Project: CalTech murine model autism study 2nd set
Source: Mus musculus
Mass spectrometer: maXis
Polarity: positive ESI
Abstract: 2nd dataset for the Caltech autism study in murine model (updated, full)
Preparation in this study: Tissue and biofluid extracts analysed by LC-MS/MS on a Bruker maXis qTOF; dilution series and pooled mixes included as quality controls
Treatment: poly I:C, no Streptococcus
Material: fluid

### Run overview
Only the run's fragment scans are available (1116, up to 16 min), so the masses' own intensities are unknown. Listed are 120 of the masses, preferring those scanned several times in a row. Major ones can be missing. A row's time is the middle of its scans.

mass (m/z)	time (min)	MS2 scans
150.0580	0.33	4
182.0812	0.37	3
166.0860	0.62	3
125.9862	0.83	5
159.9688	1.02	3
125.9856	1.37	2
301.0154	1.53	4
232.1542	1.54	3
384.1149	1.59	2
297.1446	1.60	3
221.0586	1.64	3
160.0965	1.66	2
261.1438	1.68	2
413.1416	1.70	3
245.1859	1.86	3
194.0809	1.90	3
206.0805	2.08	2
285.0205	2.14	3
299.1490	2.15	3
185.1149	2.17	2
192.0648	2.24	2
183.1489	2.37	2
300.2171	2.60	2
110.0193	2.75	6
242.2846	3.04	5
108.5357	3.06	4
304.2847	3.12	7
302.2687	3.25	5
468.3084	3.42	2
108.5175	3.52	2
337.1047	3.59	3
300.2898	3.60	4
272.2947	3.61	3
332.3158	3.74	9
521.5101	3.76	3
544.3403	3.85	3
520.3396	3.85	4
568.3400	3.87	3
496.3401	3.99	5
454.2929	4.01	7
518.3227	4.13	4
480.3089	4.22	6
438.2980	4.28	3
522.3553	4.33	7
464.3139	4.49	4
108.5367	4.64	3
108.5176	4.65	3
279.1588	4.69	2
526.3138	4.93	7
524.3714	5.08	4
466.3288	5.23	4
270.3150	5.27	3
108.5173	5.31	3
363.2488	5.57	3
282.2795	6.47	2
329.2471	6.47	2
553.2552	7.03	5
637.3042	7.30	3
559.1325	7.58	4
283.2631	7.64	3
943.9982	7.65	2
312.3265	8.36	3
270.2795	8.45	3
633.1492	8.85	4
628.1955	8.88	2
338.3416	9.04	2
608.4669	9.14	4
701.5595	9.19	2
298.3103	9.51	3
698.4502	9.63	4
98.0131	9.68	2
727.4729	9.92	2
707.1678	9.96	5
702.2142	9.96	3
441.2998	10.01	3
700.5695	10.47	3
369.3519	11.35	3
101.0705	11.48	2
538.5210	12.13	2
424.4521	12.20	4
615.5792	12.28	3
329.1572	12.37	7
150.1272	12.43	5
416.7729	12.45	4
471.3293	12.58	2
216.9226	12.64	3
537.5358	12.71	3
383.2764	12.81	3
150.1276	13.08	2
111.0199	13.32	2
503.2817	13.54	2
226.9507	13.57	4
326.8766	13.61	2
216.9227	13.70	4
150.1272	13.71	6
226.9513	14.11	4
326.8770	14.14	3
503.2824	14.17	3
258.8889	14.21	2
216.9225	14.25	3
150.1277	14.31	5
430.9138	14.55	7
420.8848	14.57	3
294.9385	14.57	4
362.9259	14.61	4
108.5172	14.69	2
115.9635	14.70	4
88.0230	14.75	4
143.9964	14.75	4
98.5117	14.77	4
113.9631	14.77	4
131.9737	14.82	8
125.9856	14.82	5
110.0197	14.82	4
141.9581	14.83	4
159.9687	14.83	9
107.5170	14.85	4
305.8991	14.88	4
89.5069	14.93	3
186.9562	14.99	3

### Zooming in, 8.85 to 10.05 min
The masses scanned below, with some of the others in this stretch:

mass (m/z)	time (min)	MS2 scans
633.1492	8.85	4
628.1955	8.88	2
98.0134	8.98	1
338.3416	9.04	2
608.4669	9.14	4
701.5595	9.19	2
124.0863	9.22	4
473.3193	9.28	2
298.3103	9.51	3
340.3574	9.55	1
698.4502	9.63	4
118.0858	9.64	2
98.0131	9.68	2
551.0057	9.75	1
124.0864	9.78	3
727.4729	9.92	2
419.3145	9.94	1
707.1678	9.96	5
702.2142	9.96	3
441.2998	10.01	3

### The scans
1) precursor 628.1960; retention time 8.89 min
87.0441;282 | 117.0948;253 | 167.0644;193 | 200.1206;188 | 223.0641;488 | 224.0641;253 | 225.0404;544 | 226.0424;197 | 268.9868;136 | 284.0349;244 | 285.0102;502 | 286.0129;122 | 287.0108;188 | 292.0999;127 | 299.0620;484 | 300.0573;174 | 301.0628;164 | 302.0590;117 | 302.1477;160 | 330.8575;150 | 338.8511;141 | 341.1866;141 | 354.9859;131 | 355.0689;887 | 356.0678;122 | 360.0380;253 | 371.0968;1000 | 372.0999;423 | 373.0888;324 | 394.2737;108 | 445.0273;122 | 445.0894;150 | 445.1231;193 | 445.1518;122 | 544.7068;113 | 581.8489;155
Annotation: Reads as siloxane background ion. A better scan would help confirm this. (p = 0.93)

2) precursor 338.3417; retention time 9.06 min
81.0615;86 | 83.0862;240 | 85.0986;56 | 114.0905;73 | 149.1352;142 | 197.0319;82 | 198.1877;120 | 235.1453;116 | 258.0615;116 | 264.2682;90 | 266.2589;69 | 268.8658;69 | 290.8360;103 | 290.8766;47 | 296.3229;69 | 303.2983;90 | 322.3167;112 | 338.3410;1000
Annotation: Fragments: 264.2682 C18H34N+, 114.0905 C6H12NO+, 83.0862 C6H11+. Best ion formula, uncertain: C22H44NO+.

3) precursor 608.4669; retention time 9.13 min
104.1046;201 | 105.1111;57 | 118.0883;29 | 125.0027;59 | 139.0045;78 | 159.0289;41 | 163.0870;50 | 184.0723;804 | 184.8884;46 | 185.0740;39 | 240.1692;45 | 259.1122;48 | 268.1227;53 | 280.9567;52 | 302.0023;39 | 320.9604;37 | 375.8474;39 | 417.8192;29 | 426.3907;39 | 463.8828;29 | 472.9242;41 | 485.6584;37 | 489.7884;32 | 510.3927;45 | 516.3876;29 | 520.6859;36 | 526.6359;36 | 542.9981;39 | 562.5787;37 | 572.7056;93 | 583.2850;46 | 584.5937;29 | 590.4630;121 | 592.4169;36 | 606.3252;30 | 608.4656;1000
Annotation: Fragments: 510.3927 C26H57NO6P+, 184.0723 C5H15NO4P+. Tentatively the lipid LPC 24:0 (C32H66NO7P, [M+H]+). (p = 0.51)

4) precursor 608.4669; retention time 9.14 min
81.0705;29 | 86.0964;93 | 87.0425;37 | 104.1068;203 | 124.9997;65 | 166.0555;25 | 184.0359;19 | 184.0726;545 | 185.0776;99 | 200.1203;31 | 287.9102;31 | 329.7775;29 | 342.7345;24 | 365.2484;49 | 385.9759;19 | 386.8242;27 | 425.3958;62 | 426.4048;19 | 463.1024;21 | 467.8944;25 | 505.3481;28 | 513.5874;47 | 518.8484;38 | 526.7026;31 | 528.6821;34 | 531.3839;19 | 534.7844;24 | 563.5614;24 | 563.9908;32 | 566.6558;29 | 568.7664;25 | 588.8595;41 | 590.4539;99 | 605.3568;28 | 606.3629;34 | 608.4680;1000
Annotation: Assigned ions: 184.0726 C5H15NO4P+, 104.1068 C5H14NO+. [M+H]+ of LPC 24:0, C32H66NO7P (rule-based lipid annotation).

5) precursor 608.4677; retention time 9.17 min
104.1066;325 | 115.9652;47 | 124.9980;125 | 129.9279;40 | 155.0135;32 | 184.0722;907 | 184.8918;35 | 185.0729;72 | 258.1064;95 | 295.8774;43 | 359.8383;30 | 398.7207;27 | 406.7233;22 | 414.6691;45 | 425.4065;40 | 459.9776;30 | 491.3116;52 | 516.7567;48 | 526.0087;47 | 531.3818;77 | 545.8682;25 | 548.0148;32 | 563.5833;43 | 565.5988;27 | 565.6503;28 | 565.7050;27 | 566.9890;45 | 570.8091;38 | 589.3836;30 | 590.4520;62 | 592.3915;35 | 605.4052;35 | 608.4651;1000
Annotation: Level 3: LPC 24:0 | C32H66NO7P | [M+H]+.

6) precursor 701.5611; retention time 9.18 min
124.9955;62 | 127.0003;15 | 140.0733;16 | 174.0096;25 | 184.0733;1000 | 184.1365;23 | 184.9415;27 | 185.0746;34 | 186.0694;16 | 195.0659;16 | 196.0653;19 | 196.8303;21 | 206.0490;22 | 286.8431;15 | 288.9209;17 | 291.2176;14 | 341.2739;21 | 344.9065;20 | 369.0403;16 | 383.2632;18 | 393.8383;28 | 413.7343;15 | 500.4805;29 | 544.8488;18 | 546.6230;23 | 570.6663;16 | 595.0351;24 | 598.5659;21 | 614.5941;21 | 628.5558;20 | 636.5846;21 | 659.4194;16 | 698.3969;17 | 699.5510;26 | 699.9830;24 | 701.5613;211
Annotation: Level 3: SM 34:2;O2 | C39H77N2O6P | [M+H]+.

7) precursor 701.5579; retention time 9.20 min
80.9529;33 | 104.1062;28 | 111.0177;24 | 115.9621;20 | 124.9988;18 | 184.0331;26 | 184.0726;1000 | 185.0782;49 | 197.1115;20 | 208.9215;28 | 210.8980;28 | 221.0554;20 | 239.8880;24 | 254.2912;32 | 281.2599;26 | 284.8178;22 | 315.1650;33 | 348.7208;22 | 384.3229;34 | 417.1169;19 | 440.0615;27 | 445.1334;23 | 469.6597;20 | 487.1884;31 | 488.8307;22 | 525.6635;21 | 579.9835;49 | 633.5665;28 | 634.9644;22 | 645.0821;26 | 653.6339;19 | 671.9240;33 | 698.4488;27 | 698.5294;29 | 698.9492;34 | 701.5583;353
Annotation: [M+H]+ of SM 34:2;O2, C39H77N2O6P (rule-based lipid annotation).

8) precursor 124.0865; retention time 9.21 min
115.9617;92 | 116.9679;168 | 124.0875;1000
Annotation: Best ion formula, uncertain: C6H10N3+. A better scan would help confirm this.

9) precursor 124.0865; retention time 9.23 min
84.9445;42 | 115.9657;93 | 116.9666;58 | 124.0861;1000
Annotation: Best ion formula, uncertain: C6H10N3+.

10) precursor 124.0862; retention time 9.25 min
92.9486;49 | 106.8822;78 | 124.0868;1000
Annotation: Best ion formula, uncertain: C6H10N3+. A better scan would help confirm this.

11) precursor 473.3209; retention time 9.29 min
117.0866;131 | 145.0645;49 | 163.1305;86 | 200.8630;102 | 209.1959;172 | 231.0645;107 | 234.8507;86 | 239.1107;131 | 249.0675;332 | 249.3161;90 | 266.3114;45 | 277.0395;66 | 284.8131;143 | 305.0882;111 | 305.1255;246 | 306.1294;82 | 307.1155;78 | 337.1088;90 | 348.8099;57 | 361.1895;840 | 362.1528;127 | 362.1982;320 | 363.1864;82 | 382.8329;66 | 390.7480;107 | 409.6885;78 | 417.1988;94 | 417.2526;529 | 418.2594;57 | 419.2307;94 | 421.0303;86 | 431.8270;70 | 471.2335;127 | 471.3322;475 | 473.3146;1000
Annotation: Best ion formula, uncertain: C29H46O3P+. A better scan would help confirm this.

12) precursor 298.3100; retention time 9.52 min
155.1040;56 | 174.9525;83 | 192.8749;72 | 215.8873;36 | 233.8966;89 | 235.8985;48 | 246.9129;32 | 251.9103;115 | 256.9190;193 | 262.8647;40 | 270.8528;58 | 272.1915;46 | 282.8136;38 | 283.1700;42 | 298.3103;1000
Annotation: Best ion formula, uncertain: C19H40NO+. A better scan would help confirm this.

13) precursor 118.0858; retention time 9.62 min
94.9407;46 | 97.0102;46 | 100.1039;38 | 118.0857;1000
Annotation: Best ion formula, uncertain: C5H12NO2+.

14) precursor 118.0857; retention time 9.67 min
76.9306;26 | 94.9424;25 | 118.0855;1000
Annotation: Best ion formula, uncertain: C5H12NO2+. A better scan would help confirm this.

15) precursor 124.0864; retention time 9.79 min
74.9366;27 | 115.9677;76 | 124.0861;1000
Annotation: Best ion formula, uncertain: C6H10N3+. A better scan would help confirm this.

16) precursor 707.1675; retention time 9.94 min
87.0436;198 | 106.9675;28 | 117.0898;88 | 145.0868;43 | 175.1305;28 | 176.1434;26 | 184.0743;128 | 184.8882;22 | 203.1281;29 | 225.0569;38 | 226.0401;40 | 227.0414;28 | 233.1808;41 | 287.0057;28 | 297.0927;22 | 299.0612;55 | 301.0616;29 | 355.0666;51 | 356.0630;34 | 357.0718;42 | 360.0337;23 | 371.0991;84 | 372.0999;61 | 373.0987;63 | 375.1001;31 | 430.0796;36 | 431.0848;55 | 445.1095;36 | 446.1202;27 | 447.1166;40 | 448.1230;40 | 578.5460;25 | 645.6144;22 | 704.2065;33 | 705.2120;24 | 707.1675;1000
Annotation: Not annotated.

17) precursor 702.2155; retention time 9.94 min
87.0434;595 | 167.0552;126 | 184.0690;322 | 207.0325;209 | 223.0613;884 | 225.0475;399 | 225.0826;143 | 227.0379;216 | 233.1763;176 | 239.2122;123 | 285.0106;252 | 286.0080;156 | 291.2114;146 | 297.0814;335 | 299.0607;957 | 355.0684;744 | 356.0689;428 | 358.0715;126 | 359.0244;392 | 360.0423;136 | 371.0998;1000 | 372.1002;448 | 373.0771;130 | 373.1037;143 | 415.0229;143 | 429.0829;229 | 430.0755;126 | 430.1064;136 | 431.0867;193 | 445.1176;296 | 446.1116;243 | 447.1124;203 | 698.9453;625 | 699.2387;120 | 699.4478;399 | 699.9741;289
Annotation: Reads as siloxane background ion. A better scan would help confirm this. (p = 0.93)

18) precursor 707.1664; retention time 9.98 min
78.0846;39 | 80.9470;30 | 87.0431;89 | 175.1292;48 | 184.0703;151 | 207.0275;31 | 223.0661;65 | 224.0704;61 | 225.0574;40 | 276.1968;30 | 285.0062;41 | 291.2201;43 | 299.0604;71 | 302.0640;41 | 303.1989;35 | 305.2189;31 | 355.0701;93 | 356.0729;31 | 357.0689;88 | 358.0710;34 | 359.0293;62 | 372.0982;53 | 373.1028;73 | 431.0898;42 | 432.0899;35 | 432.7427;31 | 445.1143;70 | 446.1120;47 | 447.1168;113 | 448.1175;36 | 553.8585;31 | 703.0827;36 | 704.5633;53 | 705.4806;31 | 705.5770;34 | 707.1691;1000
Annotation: Unknown.

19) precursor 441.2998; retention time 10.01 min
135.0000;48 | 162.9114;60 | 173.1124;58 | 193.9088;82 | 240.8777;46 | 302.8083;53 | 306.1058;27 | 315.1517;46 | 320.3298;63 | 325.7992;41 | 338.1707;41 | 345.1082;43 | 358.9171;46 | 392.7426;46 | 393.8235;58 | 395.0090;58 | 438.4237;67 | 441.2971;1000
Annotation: Best ion formula, uncertain: C26H42NaO4+. This ion alone may not settle the call.

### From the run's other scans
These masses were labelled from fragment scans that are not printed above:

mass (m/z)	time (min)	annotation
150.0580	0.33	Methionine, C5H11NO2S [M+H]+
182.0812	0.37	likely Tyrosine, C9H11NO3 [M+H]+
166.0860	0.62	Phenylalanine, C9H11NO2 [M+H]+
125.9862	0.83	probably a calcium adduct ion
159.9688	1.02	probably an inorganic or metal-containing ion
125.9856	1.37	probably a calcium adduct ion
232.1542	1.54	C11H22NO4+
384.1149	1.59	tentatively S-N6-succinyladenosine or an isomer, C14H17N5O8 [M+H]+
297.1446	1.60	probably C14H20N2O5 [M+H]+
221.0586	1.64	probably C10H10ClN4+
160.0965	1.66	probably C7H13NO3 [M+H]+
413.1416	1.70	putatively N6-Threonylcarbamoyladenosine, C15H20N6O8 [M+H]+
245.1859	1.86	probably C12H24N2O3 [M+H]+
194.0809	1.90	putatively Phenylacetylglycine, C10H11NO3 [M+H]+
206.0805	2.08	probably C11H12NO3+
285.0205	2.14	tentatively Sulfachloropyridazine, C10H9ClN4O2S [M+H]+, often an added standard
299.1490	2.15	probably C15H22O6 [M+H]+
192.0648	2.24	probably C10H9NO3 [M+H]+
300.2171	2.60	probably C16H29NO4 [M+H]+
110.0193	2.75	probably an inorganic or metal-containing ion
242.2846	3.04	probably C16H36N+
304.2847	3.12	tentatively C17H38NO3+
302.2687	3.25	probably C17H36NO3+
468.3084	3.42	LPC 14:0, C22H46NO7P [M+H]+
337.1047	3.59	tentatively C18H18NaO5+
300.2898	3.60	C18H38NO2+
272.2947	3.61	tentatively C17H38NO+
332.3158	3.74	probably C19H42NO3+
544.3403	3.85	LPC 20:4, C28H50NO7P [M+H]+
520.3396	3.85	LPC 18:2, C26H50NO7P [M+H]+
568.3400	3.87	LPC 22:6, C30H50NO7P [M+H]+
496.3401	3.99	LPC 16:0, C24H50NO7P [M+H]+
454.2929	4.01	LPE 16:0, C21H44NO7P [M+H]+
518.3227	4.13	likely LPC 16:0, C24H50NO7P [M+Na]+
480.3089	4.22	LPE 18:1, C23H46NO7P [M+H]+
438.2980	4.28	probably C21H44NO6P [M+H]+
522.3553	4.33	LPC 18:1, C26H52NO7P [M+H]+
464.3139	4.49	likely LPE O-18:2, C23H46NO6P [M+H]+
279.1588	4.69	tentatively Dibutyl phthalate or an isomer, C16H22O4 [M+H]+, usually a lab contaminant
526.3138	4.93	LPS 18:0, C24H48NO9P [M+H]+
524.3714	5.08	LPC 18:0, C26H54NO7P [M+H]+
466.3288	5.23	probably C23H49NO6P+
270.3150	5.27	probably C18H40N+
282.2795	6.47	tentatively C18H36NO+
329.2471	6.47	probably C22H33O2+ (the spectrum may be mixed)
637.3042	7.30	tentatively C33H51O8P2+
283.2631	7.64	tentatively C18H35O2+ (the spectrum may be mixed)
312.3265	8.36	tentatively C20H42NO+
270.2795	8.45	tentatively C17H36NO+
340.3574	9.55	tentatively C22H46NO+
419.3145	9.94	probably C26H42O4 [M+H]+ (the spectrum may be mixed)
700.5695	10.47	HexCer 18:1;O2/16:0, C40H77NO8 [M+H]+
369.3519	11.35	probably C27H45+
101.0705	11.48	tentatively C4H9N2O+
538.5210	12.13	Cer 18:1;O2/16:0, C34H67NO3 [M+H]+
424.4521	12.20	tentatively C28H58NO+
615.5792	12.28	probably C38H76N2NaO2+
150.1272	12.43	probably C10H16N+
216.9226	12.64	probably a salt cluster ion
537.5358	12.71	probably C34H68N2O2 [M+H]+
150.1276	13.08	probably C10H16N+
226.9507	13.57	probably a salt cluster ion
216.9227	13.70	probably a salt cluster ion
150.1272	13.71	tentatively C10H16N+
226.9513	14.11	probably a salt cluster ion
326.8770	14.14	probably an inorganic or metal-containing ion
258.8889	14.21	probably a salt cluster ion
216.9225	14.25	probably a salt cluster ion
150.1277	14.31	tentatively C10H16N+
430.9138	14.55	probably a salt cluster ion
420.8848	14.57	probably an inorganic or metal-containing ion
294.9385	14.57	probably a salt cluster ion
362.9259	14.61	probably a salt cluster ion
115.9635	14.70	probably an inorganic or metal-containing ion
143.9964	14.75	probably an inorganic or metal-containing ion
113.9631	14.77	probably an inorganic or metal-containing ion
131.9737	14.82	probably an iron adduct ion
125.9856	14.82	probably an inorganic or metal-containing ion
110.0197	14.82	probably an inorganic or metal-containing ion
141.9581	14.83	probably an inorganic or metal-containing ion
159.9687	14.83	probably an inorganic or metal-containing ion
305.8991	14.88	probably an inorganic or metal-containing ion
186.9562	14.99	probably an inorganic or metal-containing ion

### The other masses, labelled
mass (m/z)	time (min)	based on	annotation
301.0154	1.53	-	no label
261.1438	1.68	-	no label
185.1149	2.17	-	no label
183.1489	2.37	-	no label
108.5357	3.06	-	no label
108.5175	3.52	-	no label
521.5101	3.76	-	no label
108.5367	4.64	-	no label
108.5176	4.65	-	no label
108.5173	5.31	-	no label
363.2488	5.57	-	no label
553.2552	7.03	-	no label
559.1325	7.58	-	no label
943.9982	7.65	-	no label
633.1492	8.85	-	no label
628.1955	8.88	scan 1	probably a siloxane background ion
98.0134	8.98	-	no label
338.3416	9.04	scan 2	tentatively C22H44NO+
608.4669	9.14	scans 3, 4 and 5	LPC 24:0, C32H66NO7P [M+H]+
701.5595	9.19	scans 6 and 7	SM 34:2;O2, C39H77N2O6P [M+H]+
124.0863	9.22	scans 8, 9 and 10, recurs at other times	tentatively C6H10N3+ (perhaps background, or a peak's tail)
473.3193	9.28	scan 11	tentatively C29H46O3P+
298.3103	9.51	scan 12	tentatively C19H40NO+
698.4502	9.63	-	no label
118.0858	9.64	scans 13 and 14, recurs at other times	tentatively C5H12NO2+ (perhaps background, or a peak's tail)
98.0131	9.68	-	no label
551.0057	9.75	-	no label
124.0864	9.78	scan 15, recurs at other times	tentatively C6H10N3+ (perhaps background, or a peak's tail)
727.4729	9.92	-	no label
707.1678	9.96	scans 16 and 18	no label
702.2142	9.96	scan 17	probably a siloxane background ion
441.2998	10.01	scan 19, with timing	probably [M+Na]+ of the molecule that gives 419.3145 (C26H42O4)
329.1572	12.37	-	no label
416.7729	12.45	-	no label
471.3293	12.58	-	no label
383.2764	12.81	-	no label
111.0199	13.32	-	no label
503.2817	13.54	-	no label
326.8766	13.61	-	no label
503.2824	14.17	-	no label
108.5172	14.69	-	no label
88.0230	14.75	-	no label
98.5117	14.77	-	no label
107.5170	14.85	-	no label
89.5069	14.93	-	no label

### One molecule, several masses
- At 9.94 min, 2 masses probably come from one molecule, C26H42O4: 419.3145 [M+H]+ and 441.2998 [M+Na]+.